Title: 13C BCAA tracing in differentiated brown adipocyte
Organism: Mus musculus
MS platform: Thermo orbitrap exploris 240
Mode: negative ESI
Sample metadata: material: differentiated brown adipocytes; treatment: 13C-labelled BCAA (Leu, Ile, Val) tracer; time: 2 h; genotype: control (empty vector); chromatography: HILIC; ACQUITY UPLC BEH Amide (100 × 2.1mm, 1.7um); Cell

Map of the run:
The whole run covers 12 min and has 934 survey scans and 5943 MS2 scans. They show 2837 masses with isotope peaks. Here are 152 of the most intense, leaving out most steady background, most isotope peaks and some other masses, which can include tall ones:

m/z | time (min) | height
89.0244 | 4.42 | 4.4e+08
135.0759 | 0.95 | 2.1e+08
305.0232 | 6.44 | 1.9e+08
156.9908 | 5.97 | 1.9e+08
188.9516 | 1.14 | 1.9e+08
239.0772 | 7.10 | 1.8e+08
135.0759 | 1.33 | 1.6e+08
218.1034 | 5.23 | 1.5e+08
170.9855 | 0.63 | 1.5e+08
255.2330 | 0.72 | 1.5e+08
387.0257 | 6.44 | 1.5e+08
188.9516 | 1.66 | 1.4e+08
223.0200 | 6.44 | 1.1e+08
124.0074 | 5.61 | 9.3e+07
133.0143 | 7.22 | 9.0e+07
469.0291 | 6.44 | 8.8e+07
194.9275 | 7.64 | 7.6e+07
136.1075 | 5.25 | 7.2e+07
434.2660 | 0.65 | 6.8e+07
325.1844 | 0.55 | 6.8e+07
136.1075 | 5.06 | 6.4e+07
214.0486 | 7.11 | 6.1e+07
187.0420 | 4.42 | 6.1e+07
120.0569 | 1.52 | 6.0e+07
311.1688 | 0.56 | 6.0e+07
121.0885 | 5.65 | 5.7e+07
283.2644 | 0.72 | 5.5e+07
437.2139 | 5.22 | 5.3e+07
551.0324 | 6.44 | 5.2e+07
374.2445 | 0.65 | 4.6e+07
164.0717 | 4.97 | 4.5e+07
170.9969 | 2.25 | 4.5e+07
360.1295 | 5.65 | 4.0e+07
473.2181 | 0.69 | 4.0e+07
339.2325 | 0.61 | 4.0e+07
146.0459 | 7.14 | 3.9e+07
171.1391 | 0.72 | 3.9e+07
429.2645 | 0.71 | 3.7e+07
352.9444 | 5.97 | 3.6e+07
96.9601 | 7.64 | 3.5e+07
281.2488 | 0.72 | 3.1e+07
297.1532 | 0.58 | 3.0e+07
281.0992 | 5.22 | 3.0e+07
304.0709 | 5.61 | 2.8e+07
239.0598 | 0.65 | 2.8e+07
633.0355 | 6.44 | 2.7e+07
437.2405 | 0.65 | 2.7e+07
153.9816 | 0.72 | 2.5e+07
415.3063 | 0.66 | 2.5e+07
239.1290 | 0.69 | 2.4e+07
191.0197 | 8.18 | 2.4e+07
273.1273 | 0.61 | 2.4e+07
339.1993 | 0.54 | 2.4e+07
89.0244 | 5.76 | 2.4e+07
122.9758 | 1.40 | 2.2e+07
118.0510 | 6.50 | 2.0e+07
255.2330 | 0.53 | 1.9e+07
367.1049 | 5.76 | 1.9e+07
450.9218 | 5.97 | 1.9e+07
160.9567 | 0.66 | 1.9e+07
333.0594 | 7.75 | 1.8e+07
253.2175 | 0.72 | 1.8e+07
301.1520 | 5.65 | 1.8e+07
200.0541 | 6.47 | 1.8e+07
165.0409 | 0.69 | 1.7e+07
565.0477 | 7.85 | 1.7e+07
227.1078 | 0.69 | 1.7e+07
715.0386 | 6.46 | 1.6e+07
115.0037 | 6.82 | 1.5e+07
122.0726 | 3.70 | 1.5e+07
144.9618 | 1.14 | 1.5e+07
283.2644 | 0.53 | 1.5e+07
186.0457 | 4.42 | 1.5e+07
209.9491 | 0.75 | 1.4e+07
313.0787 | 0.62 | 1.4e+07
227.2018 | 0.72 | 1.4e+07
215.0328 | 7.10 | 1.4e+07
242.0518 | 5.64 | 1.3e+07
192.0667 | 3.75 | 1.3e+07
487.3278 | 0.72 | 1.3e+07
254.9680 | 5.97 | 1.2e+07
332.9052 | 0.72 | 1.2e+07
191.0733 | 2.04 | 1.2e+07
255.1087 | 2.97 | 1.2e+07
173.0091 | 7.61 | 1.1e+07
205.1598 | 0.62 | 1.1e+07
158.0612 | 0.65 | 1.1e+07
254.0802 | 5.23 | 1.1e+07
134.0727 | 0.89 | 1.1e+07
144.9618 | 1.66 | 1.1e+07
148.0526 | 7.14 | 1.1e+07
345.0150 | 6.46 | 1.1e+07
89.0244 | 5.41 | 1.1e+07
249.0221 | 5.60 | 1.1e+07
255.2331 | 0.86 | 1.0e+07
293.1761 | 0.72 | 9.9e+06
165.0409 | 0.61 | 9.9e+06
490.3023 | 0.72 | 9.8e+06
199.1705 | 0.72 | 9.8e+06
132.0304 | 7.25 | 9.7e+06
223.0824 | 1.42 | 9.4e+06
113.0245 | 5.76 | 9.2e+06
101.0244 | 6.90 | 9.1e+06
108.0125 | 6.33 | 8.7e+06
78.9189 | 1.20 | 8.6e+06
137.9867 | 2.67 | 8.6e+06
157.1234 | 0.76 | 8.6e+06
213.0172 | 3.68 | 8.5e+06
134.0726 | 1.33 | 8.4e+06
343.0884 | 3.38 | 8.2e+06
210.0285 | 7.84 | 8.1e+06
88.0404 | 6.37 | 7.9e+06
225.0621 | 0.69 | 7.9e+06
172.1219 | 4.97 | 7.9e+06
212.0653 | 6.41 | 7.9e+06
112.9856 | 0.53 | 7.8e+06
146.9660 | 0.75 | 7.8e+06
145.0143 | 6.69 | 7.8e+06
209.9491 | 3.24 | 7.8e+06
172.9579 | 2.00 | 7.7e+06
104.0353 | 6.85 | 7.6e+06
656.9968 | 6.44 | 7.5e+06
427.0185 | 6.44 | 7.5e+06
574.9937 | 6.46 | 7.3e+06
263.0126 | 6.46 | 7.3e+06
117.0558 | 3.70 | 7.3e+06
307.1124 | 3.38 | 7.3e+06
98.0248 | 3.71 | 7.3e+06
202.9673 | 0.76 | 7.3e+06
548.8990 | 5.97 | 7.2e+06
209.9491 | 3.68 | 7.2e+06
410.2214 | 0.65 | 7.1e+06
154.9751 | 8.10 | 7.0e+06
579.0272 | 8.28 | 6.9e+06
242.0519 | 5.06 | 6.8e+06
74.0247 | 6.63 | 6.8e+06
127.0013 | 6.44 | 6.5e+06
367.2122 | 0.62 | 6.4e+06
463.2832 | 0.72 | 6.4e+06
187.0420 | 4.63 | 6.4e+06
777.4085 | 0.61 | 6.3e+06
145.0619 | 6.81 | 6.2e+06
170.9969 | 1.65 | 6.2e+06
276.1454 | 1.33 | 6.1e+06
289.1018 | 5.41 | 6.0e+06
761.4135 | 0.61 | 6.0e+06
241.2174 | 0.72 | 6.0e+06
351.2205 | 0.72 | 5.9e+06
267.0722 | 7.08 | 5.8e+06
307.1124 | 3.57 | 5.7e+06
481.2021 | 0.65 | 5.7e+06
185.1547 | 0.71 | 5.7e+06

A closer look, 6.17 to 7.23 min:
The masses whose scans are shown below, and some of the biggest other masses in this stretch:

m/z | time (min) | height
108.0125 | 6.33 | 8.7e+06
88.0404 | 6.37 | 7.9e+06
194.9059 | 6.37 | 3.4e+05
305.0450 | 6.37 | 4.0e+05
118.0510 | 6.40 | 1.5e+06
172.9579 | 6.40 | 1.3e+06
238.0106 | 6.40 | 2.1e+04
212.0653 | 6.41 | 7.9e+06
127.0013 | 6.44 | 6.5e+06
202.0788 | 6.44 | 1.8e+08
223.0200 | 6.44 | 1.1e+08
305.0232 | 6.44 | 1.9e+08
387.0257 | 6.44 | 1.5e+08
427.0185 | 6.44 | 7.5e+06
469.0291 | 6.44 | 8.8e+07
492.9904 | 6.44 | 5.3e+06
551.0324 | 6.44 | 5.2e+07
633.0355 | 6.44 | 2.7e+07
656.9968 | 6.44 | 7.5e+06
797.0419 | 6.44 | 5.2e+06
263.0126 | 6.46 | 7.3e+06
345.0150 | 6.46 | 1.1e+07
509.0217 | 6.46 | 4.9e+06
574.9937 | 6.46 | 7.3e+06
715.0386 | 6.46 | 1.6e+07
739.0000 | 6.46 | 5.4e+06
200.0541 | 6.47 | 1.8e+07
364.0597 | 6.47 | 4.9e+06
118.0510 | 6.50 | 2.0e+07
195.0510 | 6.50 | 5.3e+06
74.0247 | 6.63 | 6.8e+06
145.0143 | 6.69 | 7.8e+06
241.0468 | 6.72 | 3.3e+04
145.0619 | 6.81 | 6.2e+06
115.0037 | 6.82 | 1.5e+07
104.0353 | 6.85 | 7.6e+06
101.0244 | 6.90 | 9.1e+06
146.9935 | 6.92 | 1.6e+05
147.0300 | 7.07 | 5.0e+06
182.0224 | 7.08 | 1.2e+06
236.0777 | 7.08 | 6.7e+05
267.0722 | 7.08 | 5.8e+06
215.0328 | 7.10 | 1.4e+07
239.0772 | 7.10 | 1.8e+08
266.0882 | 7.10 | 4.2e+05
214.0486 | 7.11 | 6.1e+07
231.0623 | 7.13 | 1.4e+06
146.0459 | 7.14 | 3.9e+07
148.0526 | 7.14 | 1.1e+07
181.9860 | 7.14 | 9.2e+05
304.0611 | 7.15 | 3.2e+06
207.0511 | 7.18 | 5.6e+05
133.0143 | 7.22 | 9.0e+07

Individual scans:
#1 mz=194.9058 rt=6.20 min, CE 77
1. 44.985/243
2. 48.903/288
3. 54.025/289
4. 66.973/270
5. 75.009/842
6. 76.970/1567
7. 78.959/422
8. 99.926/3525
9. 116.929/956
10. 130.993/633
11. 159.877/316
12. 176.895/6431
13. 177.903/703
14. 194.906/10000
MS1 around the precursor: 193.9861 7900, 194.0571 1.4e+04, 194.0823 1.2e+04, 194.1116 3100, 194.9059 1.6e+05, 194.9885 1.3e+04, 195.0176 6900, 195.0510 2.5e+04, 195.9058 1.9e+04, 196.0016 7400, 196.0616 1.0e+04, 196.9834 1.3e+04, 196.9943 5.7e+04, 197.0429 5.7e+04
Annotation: Likely inorganic or metal-containing ion.

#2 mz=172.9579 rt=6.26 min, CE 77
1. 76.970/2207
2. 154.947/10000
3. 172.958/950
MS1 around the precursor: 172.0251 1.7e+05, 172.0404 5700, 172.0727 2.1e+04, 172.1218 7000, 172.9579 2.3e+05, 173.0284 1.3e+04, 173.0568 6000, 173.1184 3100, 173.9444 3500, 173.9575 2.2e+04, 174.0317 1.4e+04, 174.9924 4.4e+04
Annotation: Likely inorganic or metal-containing ion.

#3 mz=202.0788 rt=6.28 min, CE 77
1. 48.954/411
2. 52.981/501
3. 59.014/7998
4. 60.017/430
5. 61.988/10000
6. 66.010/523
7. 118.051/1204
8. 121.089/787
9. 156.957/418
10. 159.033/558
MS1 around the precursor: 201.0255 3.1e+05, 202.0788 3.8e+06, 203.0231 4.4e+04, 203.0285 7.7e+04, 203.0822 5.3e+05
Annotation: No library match. No formula scored well.

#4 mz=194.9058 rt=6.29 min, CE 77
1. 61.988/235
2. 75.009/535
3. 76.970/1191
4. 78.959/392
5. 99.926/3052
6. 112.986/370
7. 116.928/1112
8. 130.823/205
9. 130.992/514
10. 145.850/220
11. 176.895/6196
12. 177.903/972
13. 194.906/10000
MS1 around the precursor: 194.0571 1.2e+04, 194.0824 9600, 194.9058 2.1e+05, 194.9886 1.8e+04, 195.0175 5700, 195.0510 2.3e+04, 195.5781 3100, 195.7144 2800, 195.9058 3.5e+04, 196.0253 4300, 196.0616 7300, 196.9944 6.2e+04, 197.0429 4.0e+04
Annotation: Likely inorganic or metal-containing ion.

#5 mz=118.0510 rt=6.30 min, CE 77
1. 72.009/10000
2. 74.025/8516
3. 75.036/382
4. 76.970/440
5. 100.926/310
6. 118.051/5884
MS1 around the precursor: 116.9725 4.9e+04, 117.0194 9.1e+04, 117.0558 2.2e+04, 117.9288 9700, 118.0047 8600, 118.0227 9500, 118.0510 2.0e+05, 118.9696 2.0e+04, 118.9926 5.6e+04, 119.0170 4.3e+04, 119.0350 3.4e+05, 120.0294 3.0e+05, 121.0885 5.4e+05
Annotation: [M-H]- of C4H9NO3, probably threonine, CC(O)C(N)C(=O)O.
Structure candidates for C4H9NO3 [M-H]-, most likely first: threonine, CC(O)C(N)C(=O)O (0.85); 2,3-dihydroxybutanamide, CC(O)C(O)C(N)=O (0.06); other (0.09)
Peak assignments: m/z 72.009 C2H2NO2- loss of C2H6O; m/z 74.025 C2H4NO2- glycinate; m/z 118.051 C4H8NO3- (precursor)

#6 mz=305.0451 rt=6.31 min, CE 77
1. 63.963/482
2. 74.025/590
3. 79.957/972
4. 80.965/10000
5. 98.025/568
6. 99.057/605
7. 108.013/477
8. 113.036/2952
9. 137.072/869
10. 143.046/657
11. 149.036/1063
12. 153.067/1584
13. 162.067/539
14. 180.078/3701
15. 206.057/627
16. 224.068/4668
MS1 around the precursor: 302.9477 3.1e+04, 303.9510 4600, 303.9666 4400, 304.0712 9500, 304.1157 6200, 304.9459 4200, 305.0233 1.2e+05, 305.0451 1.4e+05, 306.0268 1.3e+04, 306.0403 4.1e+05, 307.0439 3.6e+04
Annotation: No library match. No formula scored well. Fragments with one fitting formula: 153.067 C7H9N2O2-, 143.046 C5H7N2O3-, 137.072 C7H9N2O-, 113.036 C4H5N2O2-, 99.057 C4H7N2O-, 98.025 C4H4NO2-, 74.025 C2H4NO2-.

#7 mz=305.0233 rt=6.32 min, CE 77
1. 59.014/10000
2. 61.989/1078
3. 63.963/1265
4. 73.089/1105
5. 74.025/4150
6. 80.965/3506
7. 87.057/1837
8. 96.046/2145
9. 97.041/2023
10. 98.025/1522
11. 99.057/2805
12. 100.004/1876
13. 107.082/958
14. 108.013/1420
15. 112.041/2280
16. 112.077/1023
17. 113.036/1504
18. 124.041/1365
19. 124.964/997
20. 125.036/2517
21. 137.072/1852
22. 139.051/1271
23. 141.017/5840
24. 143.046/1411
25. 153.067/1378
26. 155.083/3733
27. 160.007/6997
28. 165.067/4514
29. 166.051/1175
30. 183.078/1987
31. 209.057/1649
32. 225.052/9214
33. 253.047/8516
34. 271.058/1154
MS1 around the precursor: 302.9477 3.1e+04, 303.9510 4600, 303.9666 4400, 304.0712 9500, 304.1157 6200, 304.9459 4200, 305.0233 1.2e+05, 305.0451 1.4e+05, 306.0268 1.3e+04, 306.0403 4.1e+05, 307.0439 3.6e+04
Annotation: Likely salt cluster ion: C8H12O8Na3-. This scan alone may not settle the call. The spectrum may be mixed.

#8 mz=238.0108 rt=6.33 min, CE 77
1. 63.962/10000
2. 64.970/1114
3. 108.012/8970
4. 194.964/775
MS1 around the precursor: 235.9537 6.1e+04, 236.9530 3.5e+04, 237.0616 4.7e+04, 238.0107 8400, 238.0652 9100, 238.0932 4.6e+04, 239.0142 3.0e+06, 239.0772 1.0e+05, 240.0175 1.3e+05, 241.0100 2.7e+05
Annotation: Likely inorganic or metal-containing ion. The spectrum may be mixed.

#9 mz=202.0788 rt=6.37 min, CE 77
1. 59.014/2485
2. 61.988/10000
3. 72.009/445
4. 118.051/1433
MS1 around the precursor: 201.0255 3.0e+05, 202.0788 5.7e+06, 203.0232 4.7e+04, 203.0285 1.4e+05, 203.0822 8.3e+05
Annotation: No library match. No formula scored well.

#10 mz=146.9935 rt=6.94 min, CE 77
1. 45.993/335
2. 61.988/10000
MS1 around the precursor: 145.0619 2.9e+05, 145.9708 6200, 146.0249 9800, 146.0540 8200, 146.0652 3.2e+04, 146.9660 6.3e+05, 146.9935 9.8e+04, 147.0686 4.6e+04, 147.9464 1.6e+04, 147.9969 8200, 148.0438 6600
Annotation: Tentative composition C4H3O6-. Much of the strong signal is not assigned to this ion. The spectrum may be mixed.

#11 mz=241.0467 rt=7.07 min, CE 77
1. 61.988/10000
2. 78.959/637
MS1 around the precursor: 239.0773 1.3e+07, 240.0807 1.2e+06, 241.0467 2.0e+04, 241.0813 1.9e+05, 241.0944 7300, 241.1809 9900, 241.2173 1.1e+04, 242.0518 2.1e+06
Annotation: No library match. No formula scored well. The spectrum may be mixed.

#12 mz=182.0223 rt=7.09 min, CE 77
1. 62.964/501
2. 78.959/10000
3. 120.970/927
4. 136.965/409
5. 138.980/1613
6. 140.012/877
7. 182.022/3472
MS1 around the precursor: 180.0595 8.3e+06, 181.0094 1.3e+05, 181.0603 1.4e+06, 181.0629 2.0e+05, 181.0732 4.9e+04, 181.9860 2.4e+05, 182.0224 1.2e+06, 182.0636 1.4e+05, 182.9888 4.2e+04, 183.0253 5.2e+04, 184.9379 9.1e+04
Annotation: C4H9NO5P-; most likely C4H10NO5P as [M-H]-. No structure assigned.
Structure candidates for C4H10NO5P [M-H]-, most likely first: 2-aminoethyl 2-oxoethyl hydrogen phosphate, NCCOP(=O)(O)OCC=O (0.43); CC(=O)OP(=O)(O)OCCN (in silico) (0.09); other (0.48)
Peak assignments: m/z 78.959 O3P-; m/z 120.970 C2H2O4P- loss of C2H7NO; m/z 136.965 C2H2O5P- loss of C2H7N; m/z 138.980 C2H4O5P- loss of C2H5N; m/z 140.012 C2H7NO4P- loss of C2H2O; m/z 182.022 C4H9NO5P- (precursor)

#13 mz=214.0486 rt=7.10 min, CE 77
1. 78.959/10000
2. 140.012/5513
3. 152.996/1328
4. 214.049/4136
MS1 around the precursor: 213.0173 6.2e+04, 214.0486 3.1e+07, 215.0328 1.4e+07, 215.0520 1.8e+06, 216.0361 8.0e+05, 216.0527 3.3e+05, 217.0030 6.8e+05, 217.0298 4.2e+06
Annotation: Ion formula C5H13NO6P-; adduct and structure open. Class: Glycerophospholipids.
Peak assignments: m/z 78.959 O3P-; m/z 140.012 C2H7NO4P- loss of C3H6O2; m/z 152.996 C3H6O5P- loss of C2H7NO; m/z 214.049 C5H13NO6P- (precursor)

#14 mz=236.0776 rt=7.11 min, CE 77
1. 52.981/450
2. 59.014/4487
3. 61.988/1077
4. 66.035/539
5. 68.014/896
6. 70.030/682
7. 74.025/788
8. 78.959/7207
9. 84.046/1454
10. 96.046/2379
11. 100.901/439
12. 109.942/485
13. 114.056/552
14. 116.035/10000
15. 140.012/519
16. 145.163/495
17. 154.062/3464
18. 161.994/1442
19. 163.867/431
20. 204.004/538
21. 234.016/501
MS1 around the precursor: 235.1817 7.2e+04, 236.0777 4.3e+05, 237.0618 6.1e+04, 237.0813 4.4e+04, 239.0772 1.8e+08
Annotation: Ion formula C8H14NO7-; adduct and structure open.
Peak assignments: m/z 59.014 C2H3O2-; m/z 66.035 C4H4N-; m/z 68.014 C3H2NO-; m/z 70.030 C3H4NO-; m/z 74.025 C2H4NO2-; m/z 84.046 C4H6NO-; m/z 96.046 C5H6NO-; m/z 114.056 C5H8NO2-; m/z 116.035 C4H6NO3-

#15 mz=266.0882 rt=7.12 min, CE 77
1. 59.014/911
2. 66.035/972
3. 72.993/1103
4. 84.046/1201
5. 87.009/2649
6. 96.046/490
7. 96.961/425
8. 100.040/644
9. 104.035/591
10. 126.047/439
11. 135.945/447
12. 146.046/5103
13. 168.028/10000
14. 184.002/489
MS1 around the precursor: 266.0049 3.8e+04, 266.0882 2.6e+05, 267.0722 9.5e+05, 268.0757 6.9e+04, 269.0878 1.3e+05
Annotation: Tentative composition C9H16NO8-.
Structure candidates for C9H17NO8 [M-H]-, most likely first: Neuraminic acid, NC1C(O)CC(O)(C(=O)O)OC1C(O)C(O)CO (0.36); 5-amino-4,6,7,8,9-pentahydroxy-2-oxononanoic acid, NC(C(O)CC(=O)C(=O)O)C(O)C(O)C(O)CO (0.06); other (0.58)
Peak assignments: m/z 59.014 C2H3O2-; m/z 66.035 C4H4N-; m/z 72.993 C2HO3-; m/z 84.046 C4H6NO-; m/z 87.009 C3H3O3-; m/z 96.046 C5H6NO-; m/z 100.040 C4H6NO2-; m/z 104.035 C3H6NO3-; m/z 146.046 C5H8NO4-

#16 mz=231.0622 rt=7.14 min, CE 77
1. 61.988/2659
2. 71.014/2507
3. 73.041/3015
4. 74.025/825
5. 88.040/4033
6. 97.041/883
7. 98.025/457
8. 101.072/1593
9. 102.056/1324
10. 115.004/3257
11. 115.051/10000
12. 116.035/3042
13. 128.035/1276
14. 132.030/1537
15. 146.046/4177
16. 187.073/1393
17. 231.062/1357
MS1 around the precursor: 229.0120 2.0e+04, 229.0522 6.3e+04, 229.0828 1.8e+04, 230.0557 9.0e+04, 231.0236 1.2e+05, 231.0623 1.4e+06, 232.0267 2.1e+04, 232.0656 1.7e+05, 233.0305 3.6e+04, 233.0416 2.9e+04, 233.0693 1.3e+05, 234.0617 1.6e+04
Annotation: Ion formula C8H11N2O6-; adduct and structure open.
Peak assignments: m/z 71.014 C3H3O2-; m/z 73.041 C2H5N2O-; m/z 74.025 C2H4NO2-; m/z 88.040 C3H6NO2-; m/z 97.041 C4H5N2O-; m/z 98.025 C4H4NO2-; m/z 101.072 C4H9N2O-; m/z 102.056 C4H8NO2-; m/z 115.004 C4H3O4-; m/z 115.051 C4H7N2O2-; m/z 116.035 C4H6NO3-; m/z 128.035 C5H6NO3-; m/z 132.030 C4H6NO4- loss of C4H5NO2; m/z 146.046 C5H8NO4- loss of C3H3NO2; m/z 187.073 C7H11N2O4- loss of CO2; m/z 231.062 C8H11N2O6- (precursor)

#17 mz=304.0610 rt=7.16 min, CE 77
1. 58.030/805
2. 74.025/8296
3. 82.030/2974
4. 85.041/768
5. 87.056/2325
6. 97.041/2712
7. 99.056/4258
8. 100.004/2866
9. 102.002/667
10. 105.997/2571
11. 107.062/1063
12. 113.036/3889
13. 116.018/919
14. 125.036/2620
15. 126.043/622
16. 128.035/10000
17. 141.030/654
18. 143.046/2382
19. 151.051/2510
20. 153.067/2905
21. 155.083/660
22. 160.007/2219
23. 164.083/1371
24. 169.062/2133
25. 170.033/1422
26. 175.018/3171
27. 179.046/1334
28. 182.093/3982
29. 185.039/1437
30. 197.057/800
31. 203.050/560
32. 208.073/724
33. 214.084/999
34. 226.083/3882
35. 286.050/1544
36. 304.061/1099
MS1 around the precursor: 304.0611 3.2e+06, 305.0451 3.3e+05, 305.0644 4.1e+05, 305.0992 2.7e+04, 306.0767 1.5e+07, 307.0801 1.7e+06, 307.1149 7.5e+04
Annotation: C10H14N3O6S-; most likely C10H15N3O6S as [M-H]-. No structure assigned.
Peak assignments: m/z 58.030 C2H4NO-; m/z 74.025 C2H4NO2-; m/z 82.030 C4H4NO-; m/z 85.041 C3H5N2O-; m/z 87.056 C3H7N2O-; m/z 97.041 C4H5N2O-; m/z 99.056 C4H7N2O-; m/z 100.004 C3H2NO3-; m/z 102.002 C3H4NOS-; m/z 105.997 C2H4NO2S-; m/z 107.062 C6H7N2-; m/z 113.036 C4H5N2O2-; m/z 116.018 C4H6NOS-; m/z 125.036 C5H5N2O2-; m/z 128.035 C5H6NO3-; m/z 141.030 C5H5N2O3-; m/z 143.046 C5H7N2O3-; m/z 151.051 C7H7N2O2-; m/z 153.067 C7H9N2O2-; m/z 155.083 C7H11N2O2-; m/z 160.007 C5H6NO3S-; m/z 164.083 C8H10N3O-; m/z 169.062 C7H9N2O3-; m/z 170.033 C6H6N2O4-•; m/z 175.018 C5H7N2O3S-; m/z 179.046 C8H7N2O3-; m/z 182.093 C8H12N3O2-; m/z 185.039 C7H9N2O2S-; m/z 197.057 C8H9N2O4-; m/z 203.050 C7H11N2O3S-; m/z 208.073 C9H10N3O3- loss of CH4O3S; m/z 214.084 C8H12N3O4- loss of C2H2O2S; m/z 226.083 C9H12N3O4- loss of CH2O2S; m/z 286.050 C10H12N3O5S- loss of H2O; m/z 304.061 C10H14N3O6S- (precursor)

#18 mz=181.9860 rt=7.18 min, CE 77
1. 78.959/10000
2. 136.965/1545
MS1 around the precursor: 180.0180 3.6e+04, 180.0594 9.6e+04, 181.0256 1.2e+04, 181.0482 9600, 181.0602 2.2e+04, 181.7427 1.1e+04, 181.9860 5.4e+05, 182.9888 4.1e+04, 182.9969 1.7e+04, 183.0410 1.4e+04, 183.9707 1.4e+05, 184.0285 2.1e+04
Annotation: Ion formula C3H5NO6P-; adduct and structure open.
Peak assignments: m/z 78.959 O3P-; m/z 136.965 C2H2O5P- loss of CH3NO

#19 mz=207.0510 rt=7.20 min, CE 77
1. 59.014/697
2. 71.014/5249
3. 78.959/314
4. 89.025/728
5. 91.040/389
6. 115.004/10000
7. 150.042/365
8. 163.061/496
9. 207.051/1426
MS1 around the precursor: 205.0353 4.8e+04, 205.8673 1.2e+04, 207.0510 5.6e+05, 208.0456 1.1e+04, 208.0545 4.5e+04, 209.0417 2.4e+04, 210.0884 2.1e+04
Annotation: Ion formula C7H11O7-; adduct and structure open. Class: Hydroxy acids and derivatives.
Peak assignments: m/z 59.014 C2H3O2-; m/z 71.014 C3H3O2-; m/z 89.025 C3H5O3-; m/z 115.004 C4H3O4- loss of C3H8O3; m/z 163.061 C6H11O5- loss of CO2; m/z 207.051 C7H11O7- (precursor)

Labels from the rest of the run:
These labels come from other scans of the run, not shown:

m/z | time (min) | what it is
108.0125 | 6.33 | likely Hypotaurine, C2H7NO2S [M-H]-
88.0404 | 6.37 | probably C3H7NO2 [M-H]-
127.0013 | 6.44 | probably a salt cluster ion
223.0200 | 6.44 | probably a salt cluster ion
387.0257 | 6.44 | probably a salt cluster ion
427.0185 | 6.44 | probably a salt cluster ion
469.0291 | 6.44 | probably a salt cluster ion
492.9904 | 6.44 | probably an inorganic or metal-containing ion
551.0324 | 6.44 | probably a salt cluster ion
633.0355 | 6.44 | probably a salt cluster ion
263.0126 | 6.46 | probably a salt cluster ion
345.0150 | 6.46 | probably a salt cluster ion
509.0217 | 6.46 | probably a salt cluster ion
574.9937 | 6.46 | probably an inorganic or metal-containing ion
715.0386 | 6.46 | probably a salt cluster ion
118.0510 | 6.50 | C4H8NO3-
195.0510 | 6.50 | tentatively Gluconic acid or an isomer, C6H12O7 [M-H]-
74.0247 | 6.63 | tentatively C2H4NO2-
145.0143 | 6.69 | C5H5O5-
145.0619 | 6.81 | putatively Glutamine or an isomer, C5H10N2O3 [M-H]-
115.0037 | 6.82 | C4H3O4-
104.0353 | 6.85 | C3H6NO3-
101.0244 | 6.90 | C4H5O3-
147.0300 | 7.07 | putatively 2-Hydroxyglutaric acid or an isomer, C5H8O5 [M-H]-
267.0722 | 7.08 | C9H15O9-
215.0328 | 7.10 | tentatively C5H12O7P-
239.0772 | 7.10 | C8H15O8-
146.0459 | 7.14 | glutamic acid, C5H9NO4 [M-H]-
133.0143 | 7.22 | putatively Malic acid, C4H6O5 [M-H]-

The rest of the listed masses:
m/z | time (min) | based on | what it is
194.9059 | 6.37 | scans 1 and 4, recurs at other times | probably an inorganic or metal-containing ion (perhaps background, or a peak's tail)
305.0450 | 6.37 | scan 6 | unlabelled
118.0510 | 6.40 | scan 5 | likely threonine, C4H9NO3 [M-H]-
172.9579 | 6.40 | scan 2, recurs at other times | probably an inorganic or metal-containing ion (perhaps background, or a peak's tail)
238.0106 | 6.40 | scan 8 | probably an inorganic or metal-containing ion
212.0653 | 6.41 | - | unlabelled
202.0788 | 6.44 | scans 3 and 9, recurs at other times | unlabelled (perhaps background, or a peak's tail)
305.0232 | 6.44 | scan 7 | probably a salt cluster ion
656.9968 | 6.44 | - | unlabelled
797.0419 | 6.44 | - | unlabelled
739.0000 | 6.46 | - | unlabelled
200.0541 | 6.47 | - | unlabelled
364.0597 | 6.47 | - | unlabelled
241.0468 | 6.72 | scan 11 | unlabelled
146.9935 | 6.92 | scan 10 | tentatively C4H3O6- (the spectrum may be mixed)
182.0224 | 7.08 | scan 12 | probably C4H10NO5P [M-H]-
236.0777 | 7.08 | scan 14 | C8H14NO7-
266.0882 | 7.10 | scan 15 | tentatively C9H16NO8-
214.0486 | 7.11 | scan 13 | C5H13NO6P-
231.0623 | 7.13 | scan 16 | C8H11N2O6-
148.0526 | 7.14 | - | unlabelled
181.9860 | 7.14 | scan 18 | C3H5NO6P-
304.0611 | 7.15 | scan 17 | probably C10H15N3O6S [M-H]-
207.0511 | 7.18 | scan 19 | C7H11O7-